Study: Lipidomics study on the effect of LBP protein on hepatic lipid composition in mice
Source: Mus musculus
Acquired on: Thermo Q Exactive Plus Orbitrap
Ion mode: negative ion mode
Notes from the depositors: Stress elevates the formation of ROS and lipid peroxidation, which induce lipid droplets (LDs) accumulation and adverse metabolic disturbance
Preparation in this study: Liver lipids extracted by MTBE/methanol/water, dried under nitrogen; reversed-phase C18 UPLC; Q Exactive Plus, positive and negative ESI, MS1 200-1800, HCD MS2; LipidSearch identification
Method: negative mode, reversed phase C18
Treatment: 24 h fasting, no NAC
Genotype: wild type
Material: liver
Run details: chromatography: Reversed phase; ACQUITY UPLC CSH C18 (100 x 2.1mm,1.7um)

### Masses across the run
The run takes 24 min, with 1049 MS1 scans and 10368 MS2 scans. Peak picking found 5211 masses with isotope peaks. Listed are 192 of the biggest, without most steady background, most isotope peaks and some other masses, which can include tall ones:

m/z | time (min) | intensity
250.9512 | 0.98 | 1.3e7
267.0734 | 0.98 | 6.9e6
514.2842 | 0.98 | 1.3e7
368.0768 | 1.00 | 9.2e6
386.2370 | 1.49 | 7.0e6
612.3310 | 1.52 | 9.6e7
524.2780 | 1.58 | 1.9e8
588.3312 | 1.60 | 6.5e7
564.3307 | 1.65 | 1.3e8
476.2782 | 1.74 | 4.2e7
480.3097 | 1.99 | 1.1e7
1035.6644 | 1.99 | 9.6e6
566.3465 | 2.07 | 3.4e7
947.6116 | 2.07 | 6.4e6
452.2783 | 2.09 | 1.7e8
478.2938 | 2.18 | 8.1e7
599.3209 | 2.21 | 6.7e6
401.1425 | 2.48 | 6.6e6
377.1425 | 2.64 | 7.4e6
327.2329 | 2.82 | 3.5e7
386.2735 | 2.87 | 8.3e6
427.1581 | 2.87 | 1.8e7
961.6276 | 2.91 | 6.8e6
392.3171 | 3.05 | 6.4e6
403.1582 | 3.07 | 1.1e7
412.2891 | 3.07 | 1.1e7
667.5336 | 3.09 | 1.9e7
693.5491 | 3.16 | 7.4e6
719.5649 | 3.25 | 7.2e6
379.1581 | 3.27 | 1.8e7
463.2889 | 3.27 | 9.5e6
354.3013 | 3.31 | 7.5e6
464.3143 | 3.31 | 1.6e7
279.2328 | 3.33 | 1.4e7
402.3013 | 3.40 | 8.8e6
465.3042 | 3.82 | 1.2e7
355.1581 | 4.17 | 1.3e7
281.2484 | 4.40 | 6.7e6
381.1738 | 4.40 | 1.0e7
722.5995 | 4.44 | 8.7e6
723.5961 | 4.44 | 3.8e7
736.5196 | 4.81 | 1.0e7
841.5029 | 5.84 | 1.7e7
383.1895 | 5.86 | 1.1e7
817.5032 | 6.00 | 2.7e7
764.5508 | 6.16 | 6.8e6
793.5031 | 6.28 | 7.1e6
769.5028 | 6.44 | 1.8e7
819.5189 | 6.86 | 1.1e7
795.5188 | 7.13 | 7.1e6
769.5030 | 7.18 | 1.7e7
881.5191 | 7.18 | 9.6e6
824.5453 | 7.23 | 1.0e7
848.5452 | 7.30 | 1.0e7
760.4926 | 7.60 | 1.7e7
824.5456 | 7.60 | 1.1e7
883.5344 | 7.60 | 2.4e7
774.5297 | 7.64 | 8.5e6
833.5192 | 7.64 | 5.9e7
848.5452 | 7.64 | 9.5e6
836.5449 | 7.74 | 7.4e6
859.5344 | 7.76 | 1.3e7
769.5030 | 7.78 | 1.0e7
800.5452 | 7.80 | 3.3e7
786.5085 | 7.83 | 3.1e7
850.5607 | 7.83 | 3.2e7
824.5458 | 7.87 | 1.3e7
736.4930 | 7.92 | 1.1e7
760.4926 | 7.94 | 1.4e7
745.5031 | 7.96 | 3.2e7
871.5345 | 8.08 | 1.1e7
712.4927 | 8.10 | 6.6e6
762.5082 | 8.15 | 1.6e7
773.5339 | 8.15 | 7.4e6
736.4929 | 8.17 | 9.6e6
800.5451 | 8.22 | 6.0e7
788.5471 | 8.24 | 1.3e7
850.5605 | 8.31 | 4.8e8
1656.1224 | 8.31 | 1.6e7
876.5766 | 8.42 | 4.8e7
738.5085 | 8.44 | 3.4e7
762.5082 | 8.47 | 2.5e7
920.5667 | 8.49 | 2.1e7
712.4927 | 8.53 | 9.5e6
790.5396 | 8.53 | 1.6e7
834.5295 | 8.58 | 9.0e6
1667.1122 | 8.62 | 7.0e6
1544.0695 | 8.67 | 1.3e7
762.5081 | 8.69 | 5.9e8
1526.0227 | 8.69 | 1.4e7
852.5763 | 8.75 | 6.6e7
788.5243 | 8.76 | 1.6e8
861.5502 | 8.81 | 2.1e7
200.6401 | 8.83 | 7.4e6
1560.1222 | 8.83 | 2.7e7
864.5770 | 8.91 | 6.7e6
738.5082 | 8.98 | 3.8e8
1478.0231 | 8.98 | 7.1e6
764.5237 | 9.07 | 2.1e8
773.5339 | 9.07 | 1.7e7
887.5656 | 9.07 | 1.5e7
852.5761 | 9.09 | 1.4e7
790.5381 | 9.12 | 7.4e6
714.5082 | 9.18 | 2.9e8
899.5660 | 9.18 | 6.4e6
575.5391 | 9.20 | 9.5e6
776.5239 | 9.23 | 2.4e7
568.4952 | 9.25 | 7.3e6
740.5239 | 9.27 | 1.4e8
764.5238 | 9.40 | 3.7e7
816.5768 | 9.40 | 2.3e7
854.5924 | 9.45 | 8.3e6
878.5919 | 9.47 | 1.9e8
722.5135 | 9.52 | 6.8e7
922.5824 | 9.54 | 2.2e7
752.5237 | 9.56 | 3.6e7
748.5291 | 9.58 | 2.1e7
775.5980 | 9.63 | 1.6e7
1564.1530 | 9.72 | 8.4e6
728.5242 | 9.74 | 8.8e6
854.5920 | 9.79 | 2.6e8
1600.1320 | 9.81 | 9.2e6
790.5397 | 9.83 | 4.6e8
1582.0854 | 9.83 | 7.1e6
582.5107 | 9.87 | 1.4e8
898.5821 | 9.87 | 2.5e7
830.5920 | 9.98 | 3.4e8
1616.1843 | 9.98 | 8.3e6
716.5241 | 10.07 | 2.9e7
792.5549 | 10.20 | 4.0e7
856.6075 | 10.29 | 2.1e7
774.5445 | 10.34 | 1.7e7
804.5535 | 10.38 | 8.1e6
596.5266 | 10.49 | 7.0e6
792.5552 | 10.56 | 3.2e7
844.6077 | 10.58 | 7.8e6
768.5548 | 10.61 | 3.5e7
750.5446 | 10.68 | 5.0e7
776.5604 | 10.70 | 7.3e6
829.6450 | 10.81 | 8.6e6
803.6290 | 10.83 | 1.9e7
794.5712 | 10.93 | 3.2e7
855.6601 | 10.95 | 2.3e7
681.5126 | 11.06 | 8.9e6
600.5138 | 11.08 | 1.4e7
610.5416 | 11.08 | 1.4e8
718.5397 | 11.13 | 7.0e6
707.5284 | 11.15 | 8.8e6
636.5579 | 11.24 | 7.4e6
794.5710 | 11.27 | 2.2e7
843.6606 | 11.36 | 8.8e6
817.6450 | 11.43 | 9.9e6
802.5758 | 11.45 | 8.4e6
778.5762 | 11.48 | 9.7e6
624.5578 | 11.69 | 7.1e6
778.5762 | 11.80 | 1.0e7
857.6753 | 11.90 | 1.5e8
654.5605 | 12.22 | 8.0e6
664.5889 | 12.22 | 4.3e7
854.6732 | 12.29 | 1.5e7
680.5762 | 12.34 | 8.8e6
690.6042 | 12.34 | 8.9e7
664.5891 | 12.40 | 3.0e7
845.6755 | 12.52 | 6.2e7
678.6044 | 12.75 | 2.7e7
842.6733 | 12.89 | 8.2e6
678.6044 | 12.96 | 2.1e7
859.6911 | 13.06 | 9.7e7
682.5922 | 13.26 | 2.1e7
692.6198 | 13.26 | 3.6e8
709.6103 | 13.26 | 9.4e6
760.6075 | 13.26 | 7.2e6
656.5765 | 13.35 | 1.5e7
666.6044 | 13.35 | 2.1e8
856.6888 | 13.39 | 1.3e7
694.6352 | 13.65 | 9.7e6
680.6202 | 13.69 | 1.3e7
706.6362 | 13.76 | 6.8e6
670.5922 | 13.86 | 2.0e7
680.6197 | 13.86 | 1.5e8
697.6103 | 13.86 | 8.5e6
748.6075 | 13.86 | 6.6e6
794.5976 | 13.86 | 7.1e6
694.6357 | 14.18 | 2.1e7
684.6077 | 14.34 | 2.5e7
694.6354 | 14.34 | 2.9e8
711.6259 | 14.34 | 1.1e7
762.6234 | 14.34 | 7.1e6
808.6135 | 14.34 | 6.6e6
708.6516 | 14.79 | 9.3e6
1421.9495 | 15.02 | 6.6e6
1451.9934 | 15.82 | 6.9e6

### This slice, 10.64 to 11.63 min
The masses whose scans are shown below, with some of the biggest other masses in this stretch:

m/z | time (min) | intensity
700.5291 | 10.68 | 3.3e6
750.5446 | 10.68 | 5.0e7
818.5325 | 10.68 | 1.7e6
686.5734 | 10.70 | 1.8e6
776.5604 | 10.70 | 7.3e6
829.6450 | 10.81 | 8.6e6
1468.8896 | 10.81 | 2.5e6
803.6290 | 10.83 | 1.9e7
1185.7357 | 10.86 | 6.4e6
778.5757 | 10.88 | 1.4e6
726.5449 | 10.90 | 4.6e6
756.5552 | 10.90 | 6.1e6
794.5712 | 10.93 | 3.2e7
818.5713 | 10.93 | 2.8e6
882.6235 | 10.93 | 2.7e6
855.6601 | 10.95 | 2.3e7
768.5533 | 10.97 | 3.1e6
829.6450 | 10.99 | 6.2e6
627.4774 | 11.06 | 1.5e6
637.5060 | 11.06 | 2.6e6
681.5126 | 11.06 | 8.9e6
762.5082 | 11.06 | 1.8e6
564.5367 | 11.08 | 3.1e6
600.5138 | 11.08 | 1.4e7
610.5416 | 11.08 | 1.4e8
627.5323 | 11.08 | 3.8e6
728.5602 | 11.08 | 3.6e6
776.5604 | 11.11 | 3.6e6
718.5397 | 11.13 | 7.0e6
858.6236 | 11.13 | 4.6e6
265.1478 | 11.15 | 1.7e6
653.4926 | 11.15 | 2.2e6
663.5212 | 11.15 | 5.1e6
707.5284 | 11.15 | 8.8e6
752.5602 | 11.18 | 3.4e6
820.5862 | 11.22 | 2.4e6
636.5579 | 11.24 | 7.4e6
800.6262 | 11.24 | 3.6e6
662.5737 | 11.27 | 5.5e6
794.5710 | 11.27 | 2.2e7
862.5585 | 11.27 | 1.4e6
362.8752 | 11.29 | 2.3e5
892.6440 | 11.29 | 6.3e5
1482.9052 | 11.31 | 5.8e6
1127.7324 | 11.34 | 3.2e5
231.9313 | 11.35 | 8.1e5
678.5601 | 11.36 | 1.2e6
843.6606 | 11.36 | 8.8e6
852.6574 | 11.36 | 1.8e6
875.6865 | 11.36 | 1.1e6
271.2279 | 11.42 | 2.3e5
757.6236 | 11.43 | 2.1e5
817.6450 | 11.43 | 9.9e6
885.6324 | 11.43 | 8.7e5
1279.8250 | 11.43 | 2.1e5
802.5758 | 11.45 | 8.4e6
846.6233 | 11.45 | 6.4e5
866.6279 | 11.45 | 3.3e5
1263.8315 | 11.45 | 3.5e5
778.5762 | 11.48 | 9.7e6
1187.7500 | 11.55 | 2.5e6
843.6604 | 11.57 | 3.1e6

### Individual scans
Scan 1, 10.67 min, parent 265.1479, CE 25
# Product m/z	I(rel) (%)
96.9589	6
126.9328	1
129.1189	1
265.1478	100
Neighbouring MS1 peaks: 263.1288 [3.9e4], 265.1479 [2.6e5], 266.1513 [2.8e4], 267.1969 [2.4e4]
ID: Ion formula probably C12H25O4S-.

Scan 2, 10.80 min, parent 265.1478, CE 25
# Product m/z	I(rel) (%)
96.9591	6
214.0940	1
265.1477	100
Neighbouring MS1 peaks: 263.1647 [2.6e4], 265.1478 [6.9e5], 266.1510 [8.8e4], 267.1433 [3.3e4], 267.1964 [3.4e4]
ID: Likely formula C12H26O4S ([M-H]-, ion C12H25O4S-). Estimated probability 0.86. Class: Organic sulfuric acids and derivatives. A better scan would help confirm this.
Possible structures for C12H26O4S [M-H]- (probability):
0.38 Dodecyl sulfate, CCCCCCCCCCCCOS(=O)(=O)O
0.62 none of these
Peaks:
96.9591: HO4S-
265.1477: precursor

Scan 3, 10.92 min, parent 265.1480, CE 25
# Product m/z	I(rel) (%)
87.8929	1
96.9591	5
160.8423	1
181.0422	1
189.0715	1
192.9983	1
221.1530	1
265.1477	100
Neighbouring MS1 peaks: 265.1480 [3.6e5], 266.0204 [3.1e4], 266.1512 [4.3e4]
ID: Likely formula C12H26O4S ([M-H]-, ion C12H25O4S-). Estimated probability 0.86. Class: Organic sulfuric acids and derivatives. A better scan would help confirm this.
Possible structures for C12H26O4S [M-H]- (probability):
0.38 Dodecyl sulfate, CCCCCCCCCCCCOS(=O)(=O)O
0.62 none of these
Peaks:
96.9591: HO4S-
265.1477: precursor

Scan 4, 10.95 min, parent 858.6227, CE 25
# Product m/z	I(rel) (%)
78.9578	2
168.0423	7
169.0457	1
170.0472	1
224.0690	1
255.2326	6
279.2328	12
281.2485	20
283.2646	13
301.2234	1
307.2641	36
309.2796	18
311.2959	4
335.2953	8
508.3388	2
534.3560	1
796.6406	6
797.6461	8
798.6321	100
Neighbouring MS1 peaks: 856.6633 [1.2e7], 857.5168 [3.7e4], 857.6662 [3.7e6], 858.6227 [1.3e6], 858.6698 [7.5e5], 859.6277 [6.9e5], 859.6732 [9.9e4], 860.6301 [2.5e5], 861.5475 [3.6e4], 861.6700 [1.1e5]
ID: Composition C47H89NO10P-; not identified further.

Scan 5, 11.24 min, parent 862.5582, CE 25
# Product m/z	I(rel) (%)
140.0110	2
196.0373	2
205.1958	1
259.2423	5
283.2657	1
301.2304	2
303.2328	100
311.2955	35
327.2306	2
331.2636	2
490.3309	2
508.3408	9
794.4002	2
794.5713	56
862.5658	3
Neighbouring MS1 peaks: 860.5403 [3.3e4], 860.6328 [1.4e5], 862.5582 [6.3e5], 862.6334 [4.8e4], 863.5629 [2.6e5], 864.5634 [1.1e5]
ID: Probably PE 40:4, C45H82NO8P, as [M-H+HCOONa]-. This ion alone may not settle the call. Estimated probability 0.82.
Peaks:
259.2423: C19H31-
303.2328: C20H31O2-
311.2955: C20H39O2-
794.5713: C45H81NO8P- (CHNaO2 lost)
862.5658: precursor

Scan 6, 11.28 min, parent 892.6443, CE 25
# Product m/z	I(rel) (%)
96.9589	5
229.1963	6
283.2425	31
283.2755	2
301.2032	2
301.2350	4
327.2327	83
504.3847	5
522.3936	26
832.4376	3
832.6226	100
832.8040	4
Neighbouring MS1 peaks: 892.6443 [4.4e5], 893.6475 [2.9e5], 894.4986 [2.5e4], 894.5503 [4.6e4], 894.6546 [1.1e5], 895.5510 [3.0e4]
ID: Probably PC O-42:6, C50H90NO7P, as [M+HCOO]-. Estimated probability 0.76.
Peaks:
229.1963: C17H25-
283.2425: C21H31-
327.2327: C22H31O2-
832.6226: C49H87NO7P- (C2H4O2 lost)

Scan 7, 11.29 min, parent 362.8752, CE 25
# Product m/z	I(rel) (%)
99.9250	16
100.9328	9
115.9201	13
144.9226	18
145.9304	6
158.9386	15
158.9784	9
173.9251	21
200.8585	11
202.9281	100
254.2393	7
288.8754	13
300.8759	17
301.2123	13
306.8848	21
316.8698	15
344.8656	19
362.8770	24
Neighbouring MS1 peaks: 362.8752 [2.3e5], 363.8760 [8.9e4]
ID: Likely inorganic or metal-containing ion. Estimated probability 0.80.

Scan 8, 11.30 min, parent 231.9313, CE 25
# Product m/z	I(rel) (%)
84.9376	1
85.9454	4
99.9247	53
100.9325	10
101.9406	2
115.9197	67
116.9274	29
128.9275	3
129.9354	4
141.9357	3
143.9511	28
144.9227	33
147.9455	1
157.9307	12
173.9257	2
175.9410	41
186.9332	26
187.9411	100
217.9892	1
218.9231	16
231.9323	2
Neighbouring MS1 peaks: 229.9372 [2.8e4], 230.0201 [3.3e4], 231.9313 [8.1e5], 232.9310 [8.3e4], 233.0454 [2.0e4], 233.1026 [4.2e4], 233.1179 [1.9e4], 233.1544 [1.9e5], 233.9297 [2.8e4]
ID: Likely inorganic or metal-containing ion. Estimated probability 0.80.

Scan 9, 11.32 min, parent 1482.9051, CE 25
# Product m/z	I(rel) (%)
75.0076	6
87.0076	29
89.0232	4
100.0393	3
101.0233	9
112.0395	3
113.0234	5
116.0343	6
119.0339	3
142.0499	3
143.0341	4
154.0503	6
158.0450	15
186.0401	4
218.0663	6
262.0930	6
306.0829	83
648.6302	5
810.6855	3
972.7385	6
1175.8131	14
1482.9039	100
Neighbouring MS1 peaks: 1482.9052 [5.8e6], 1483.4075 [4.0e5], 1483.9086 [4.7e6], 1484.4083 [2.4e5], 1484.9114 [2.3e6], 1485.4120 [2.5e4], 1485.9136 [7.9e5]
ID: Tentatively CCCCCCCCCCCCCC=CC(O)C(COC1OC(CO)C(OC2OC(CO)C(OC3OC(CO)C(O)C(O)C3NC(C)=O)C(OC3(C(=O)O)CC(O)C(NC(=O)CO)C(C(O)C(O)CO)O3)C2O)C(O)C1O)NC(=O)CCCCCCCCCCCCCCCCCCCCCCC or a related isomer (C73H133N3O27, [M-H]-). Estimated probability 0.51.
Possible structures for C73H133N3O27 [M-H]- (probability):
0.18 CCCCCCCCCCCCCC=CC(O)C(COC1OC(CO)C(OC2OC(CO)C(OC3OC(CO)C(O)C(O)C3NC(C)=O)C(OC3(C(=O)O)CC(O)C(NC(=O)CO)C(C(O)C(O)CO)O3)C2O)C(O)C1O)NC(=O)CCCCCCCCCCCCCCCCCCCCCCC
0.82 none of these
Peaks:
113.0234: C5H5O3-
116.0343: C4H6NO3-
143.0341: C6H7O4-
154.0503: C7H8NO3-
158.0450: C6H8NO4-
186.0401: C7H8NO5-
218.0663: C8H12NO6-
262.0930: C10H16NO7-
306.0829: C11H16NO9-
1175.8131: C62H115N2O18-
1482.9039: precursor

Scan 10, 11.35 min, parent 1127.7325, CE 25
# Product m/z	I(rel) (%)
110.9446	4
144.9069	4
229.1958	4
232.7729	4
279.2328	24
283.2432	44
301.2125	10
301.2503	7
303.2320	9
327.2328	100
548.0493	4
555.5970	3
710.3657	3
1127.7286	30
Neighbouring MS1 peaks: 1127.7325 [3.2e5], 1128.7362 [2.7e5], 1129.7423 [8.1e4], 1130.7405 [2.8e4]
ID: Tentatively CCC=CCC=CCC=CCC=CCC=CCC=CCCC(=O)OCC(COP(=O)(O)OCC(CO)OC(=O)CCCCCCCC=CCC=CCCCCC)OC(=O)CCC=CCC=CCC=CCC=CCC=CCC=CCC or a related isomer (C68H105O11P, [M-H]-). Estimated probability 0.52. Class: Glycerophospholipids.
Possible structures for C68H105O11P [M-H]- (probability):
0.28 CCC=CCC=CCC=CCC=CCC=CCC=CCCC(=O)OCC(COP(=O)(O)OCC(CO)OC(=O)CCCCCCCC=CCC=CCCCCC)OC(=O)CCC=CCC=CCC=CCC=CCC=CCC=CCC
0.08 CCC=CCC=CCC=CCC=CCC=CCC=CCCC(=O)OCC(COP(=O)(O)OCC(CO)OC(=O)CCCCCCC=CCC=CCC=CCC=CCC)OC(=O)CCCCCCC=CCC=CCC=CCC=CCC
0.06 CCC=CCC=CCC=CCC=CCC=CCC=CCCC(=O)OC(CO)COP(=O)(O)OCC(COC(=O)CCCCCCCC=CCC=CCCCCC)OC(=O)CCC=CCC=CCC=CCC=CCC=CCC=CCC
0.03 CCC=CCC=CCC=CCC=CCC=CCC=CCCC(=O)OC(COC(=O)CCCCCCC=CCC=CCC=CCC=CCC)COP(=O)(O)OCC(CO)OC(=O)CCCCCCC=CCC=CCC=CCC=CCC
0.55 none of these
Peaks:
229.1958: C17H25-
279.2328: C18H31O2-
283.2432: C21H31-
303.2320: C20H31O2-
327.2328: C22H31O2-
1127.7286: precursor

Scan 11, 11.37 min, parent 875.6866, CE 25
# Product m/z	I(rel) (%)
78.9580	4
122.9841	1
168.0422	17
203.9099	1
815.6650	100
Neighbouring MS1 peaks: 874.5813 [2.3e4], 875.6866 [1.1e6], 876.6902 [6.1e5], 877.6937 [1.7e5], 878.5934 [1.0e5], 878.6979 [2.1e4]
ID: Probably SM 42:1;O3, C47H95N2O7P, as [M+HCOO]-. Estimated probability 0.85.
Peaks:
168.0422: C4H11NO4P-
815.6650: C46H92N2O7P- (C2H4O2 lost)

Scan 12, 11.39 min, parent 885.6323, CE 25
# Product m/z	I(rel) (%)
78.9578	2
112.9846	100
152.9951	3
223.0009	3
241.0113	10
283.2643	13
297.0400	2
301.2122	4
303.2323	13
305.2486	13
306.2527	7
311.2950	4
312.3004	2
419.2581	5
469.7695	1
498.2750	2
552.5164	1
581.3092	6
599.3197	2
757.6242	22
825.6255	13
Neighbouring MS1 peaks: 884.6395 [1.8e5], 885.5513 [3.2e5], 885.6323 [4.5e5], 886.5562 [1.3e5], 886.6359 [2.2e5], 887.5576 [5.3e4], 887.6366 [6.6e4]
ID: Ion formula probably C46H91N2NaO10P-. This ion alone may not settle the call. Estimated probability 0.71.
Peaks:
112.9846: C2H2NaO4-
283.2643: C18H35O2-
303.2323: C20H31O2-
305.2486: C20H33O2-
311.2950: C20H39O2-
419.2581: C28H35O3-
757.6242: C43H86N2O6P-

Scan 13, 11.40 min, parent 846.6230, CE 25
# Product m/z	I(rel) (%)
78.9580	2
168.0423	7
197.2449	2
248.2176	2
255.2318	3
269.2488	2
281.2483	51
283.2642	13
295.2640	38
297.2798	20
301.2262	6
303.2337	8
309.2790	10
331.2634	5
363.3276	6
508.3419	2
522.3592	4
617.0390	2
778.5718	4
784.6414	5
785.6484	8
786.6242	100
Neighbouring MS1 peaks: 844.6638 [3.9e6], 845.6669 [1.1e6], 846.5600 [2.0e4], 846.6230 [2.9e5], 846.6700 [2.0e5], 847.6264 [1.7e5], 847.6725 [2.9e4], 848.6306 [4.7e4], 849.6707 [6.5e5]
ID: Composition C46H89NO10P-; not identified further. Estimated probability 0.91.
Peaks:
168.0423: C4H11NO4P-
281.2483: C18H33O2-
283.2642: C18H35O2-
295.2640: C19H35O2-
297.2798: C19H37O2-
309.2790: C20H37O2-
331.2634: C22H35O2-
363.3276: C24H43O2-

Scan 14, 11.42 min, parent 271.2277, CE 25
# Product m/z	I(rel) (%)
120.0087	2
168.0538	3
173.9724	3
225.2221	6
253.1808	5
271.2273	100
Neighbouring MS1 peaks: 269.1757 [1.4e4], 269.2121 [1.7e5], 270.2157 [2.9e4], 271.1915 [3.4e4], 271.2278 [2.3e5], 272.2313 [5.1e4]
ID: Composition C16H31O3-; not identified further.

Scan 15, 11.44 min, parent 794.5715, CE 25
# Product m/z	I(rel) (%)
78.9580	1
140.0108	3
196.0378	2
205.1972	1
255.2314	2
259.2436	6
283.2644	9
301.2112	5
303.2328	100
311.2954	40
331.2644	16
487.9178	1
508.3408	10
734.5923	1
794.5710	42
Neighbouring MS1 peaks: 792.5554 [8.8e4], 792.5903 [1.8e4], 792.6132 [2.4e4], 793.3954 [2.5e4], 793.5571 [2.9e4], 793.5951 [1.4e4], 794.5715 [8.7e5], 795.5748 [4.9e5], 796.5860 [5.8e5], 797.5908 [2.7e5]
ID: This mass peaks at the same time as that of scan 5, and together they fit one molecule, C45H82NO8P, as [M-H+HCOONa]- there and [M-H]- here. Lipid: PE 20:0_20:4 (C45H82NO8P, [M-H]-).
Peaks:
259.2436: C19H31-
283.2644: C18H35O2-
303.2328: C20H31O2-
311.2954: C20H39O2-
331.2644: C22H35O2-
508.3408: C25H51NO7P-
794.5710: precursor

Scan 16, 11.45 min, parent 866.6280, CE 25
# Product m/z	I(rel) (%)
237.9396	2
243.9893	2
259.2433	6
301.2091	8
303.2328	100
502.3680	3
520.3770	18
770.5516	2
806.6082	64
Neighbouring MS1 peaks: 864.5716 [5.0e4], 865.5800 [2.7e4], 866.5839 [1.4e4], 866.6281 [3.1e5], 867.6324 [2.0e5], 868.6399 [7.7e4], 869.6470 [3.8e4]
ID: Tentatively the lipid PC O-40:5 (C48H88NO7P, [M+HCOO]-). Estimated probability 0.58.
Peaks:
259.2433: C19H31-
303.2328: C20H31O2-
520.3770: C27H55NO6P-
806.6082: C47H85NO7P- (C2H4O2 lost)

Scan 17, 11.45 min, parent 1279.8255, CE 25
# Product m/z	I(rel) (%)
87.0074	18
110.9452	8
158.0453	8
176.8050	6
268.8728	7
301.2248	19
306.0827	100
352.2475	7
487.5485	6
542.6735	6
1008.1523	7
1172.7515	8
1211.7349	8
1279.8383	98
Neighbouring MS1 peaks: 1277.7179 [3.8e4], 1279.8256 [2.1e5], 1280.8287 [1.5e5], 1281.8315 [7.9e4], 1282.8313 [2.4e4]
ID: Ion formula probably C65H119N2O22-. This ion alone may not settle the call. Estimated probability 0.57.
Peaks:
158.0453: C6H8NO4-
306.0827: C11H16NO9-
1172.7515: C58H110NO22-
1279.8383: precursor

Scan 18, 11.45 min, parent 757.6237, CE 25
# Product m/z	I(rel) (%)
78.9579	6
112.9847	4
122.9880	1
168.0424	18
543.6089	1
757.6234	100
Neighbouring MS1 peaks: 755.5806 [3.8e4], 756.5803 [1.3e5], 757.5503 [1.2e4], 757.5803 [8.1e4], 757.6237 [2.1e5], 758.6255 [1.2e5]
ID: Likely formula C43H87N2O6P ([M-H]-, ion C43H86N2O6P-). Estimated probability 0.83. Class: Sphingolipids.
Peaks:
168.0424: C4H11NO4P-
757.6234: precursor

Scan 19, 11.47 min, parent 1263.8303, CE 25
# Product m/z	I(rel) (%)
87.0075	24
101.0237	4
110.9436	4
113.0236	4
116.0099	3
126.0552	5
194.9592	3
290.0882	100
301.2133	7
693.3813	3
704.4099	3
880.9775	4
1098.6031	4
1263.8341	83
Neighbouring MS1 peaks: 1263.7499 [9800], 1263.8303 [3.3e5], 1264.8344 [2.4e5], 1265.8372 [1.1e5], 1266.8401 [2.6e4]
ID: Likely formula C65H120N2O21 ([M-H]-, ion C65H119N2O21-). Estimated probability 0.90. Class: Sphingolipids.
Possible structures for C65H120N2O21 [M-H]- (probability):
0.28 GM3 d18:1/24:0, CCCCCCCCCCCCCC=CC(O)C(COC1OC(CO)C(OC2OC(CO)C(O)C(OC3(C(=O)O)CC(O)C(NC(C)=O)C(C(O)C(O)CO)O3)C2O)C(O)C1O)NC(=O)CCCCCCCCCCCCCCCCCCCCCCC
0.10 GM3 d20:1/22:0, CCCCCCCCCCCCCCCC=CC(O)C(COC1OC(CO)C(OC2OC(CO)C(O)C(OC3(C(=O)O)CC(O)C(NC(C)=O)C(C(O)C(O)CO)O3)C2O)C(O)C1O)NC(=O)CCCCCCCCCCCCCCCCCCCCC
0.62 none of these
Peaks:
101.0237: C4H5O3-
113.0236: C5H5O3-
126.0552: C6H8NO2-
290.0882: C11H16NO8-
301.2133: C15H29N2O4-
1263.8341: precursor

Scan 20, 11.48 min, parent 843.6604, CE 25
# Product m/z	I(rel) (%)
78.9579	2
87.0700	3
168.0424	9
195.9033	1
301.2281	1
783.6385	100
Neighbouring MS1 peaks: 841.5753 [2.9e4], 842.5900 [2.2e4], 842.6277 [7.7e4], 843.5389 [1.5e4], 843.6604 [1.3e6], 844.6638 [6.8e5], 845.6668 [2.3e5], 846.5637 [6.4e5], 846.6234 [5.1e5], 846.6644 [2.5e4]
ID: Lipid: SM 41:2;O2 (C46H91N2O6P, [M+HCOO]-).
Peaks:
168.0424: C4H11NO4P-
783.6385: C45H88N2O6P- (C2H4O2 lost)

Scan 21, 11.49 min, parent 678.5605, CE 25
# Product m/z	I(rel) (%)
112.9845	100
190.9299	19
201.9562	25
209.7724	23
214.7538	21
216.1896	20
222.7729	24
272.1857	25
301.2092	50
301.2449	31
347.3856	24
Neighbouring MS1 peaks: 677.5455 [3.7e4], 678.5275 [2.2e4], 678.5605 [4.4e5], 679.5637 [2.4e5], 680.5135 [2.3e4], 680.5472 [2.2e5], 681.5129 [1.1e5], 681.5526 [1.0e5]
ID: Likely inorganic or metal-containing ion. A better scan would help confirm this. Estimated probability 0.78.

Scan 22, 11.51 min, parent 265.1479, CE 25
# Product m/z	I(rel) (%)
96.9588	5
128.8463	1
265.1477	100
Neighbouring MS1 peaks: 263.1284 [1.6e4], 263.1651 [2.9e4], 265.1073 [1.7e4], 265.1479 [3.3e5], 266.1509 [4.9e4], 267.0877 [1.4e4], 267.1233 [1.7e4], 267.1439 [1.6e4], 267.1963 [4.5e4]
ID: Ion formula probably C12H25O4S-. A better scan would help confirm this.

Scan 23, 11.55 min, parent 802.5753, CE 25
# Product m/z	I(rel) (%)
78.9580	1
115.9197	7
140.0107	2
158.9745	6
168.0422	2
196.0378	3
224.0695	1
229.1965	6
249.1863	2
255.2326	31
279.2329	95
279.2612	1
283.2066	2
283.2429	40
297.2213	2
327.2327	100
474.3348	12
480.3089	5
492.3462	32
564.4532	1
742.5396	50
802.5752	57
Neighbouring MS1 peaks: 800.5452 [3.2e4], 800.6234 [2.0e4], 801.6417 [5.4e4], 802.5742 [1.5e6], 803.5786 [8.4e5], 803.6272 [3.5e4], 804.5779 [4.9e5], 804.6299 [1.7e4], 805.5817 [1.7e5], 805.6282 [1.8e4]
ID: Composition C47H81NO7P-; not identified further. Estimated probability 0.99. Class: Glycerophospholipids.
Peaks:
229.1965: C17H25-
255.2326: C16H31O2-
279.2329: C18H31O2-
283.2429: C21H31-
327.2327: C22H31O2-
474.3348: C25H49NO5P-
480.3089: C23H47NO7P-
492.3462: C25H51NO6P-
802.5752: precursor

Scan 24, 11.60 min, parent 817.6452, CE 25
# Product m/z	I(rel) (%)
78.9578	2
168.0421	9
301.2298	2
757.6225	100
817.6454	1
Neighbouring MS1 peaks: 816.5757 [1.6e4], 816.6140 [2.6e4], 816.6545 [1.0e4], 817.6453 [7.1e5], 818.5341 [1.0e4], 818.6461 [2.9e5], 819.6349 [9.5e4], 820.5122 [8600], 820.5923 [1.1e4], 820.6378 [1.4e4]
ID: [M+HCOO]- of SM 39:1;O2, C44H89N2O6P. Estimated probability 0.99.
Peaks:
168.0421: C4H11NO4P-
757.6225: C43H86N2O6P- (C2H4O2 lost)
817.6454: precursor

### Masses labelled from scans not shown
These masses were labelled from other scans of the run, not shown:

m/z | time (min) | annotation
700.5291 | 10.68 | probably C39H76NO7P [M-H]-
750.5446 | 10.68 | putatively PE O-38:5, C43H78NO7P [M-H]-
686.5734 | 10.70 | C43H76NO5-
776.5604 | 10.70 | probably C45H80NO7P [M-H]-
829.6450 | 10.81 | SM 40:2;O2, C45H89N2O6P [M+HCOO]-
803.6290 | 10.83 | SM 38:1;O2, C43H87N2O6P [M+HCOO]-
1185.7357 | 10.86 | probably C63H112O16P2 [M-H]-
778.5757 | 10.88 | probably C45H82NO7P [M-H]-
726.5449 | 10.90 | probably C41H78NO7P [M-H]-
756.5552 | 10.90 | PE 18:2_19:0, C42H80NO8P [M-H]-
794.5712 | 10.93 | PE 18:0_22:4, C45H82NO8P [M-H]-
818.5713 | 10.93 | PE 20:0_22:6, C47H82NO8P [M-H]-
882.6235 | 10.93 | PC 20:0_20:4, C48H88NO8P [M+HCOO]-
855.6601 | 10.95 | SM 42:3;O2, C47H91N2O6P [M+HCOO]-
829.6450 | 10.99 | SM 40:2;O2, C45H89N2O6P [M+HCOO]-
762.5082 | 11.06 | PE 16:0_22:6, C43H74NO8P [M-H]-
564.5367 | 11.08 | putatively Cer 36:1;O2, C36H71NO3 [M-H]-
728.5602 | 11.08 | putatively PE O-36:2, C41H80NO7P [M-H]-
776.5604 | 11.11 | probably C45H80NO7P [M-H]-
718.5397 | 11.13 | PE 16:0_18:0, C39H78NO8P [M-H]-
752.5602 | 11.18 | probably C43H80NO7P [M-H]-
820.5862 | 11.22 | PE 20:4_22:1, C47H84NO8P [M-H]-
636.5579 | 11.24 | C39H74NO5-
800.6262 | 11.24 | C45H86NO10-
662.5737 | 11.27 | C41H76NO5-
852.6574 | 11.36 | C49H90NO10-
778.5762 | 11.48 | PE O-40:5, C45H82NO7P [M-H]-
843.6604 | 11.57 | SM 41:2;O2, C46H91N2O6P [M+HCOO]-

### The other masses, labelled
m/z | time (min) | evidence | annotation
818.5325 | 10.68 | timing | probably [M-H+HCOONa]- of the molecule that gives 750.5446 (putatively PE O-38:5)
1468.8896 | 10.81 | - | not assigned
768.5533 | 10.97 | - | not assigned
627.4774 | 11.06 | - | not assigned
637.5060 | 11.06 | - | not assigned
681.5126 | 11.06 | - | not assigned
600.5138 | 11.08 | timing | probably [M+Cl]- of the molecule that gives 564.5367 (putatively Cer 36:1;O2)
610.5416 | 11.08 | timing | probably [M+HCOO]- of the molecule that gives 564.5367 (putatively Cer 36:1;O2)
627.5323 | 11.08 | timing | probably [M+NO3]- of the molecule that gives 564.5367 (putatively Cer 36:1;O2)
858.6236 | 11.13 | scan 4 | probably C47H89NO10P-
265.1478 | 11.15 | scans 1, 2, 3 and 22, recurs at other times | probably C12H26O4S [M-H]- (perhaps background, or a peak's tail)
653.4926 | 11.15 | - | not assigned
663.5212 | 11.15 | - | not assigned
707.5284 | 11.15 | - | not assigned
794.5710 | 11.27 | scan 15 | PE 20:0_20:4, C45H82NO8P [M-H]-
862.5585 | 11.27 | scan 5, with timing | probably [M-H+HCOONa]- of the molecule that gives 794.5710 (PE 20:0_20:4)
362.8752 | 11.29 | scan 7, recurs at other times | probably an inorganic or metal-containing ion (perhaps background, or a peak's tail)
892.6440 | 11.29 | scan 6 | likely PC O-42:6, C50H90NO7P [M+HCOO]-
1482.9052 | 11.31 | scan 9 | tentatively CCCCCCCCCCCCCC=CC(O)C(COC1OC(CO)C(OC2OC(CO)C(OC3OC(CO)C(O)C(O)C3NC(C)=O)C(OC3(C(=O)O)CC(O)C(NC(=O)CO)C(C(O)C(O)CO)O3)C2O)C(O)C1O)NC(=O)CCCCCCCCCCCCCCCCCCCCCCC or an isomer, C73H133N3O27 [M-H]-
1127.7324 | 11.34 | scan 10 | tentatively CCC=CCC=CCC=CCC=CCC=CCC=CCCC(=O)OCC(COP(=O)(O)OCC(CO)OC(=O)CCCCCCCC=CCC=CCCCCC)OC(=O)CCC=CCC=CCC=CCC=CCC=CCC=CCC or an isomer, C68H105O11P [M-H]-
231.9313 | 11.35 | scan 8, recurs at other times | probably an inorganic or metal-containing ion (perhaps background, or a peak's tail)
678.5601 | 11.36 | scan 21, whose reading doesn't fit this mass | not assigned
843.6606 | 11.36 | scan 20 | SM 41:2;O2, C46H91N2O6P [M+HCOO]-
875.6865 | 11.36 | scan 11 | likely SM 42:1;O3, C47H95N2O7P [M+HCOO]-
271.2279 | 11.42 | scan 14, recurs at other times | probably C16H31O3- (perhaps background, or a peak's tail)
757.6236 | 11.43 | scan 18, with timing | C43H86N2O6P-, probably an in-source fragment of the molecule that gives 817.6450 (SM 39:1;O2)
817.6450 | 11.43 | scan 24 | SM 39:1;O2, C44H89N2O6P [M+HCOO]-
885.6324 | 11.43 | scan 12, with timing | probably [M+HCOO+HCOONa]- of the molecule that gives 817.6450 (SM 39:1;O2)
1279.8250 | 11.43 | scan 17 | tentatively C65H119N2O22-
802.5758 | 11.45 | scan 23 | C47H81NO7P-
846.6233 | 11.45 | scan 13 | C46H89NO10P-
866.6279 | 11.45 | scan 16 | tentatively PC O-40:5, C48H88NO7P [M+HCOO]-
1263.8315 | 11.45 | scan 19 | probably C65H120N2O21 [M-H]-
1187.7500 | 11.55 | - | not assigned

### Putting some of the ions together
- At 10.68 min, 2 masses probably come from one molecule, putatively PE O-38:5 (C43H78NO7P): 750.5446 [M-H]- and 818.5325 [M-H+HCOONa]-.
- At 11.08 min, 4 masses probably come from one molecule, putatively Cer 36:1;O2 (C36H71NO3): 564.5367 [M-H]-, 610.5416 [M+HCOO]-, 600.5138 [M+Cl]- and 627.5323 [M+NO3]-.
- At 11.27 min, 2 masses probably come from one molecule, PE 20:0_20:4 (C45H82NO8P): 794.5710 [M-H]- and 862.5585 [M-H+HCOONa]-.
- At 11.43 min, 3 masses probably come from one molecule, SM 39:1;O2 (C44H89N2O6P): 817.6450 [M+HCOO]-, 885.6324 [M+HCOO+HCOONa]- and 757.6236 fragment.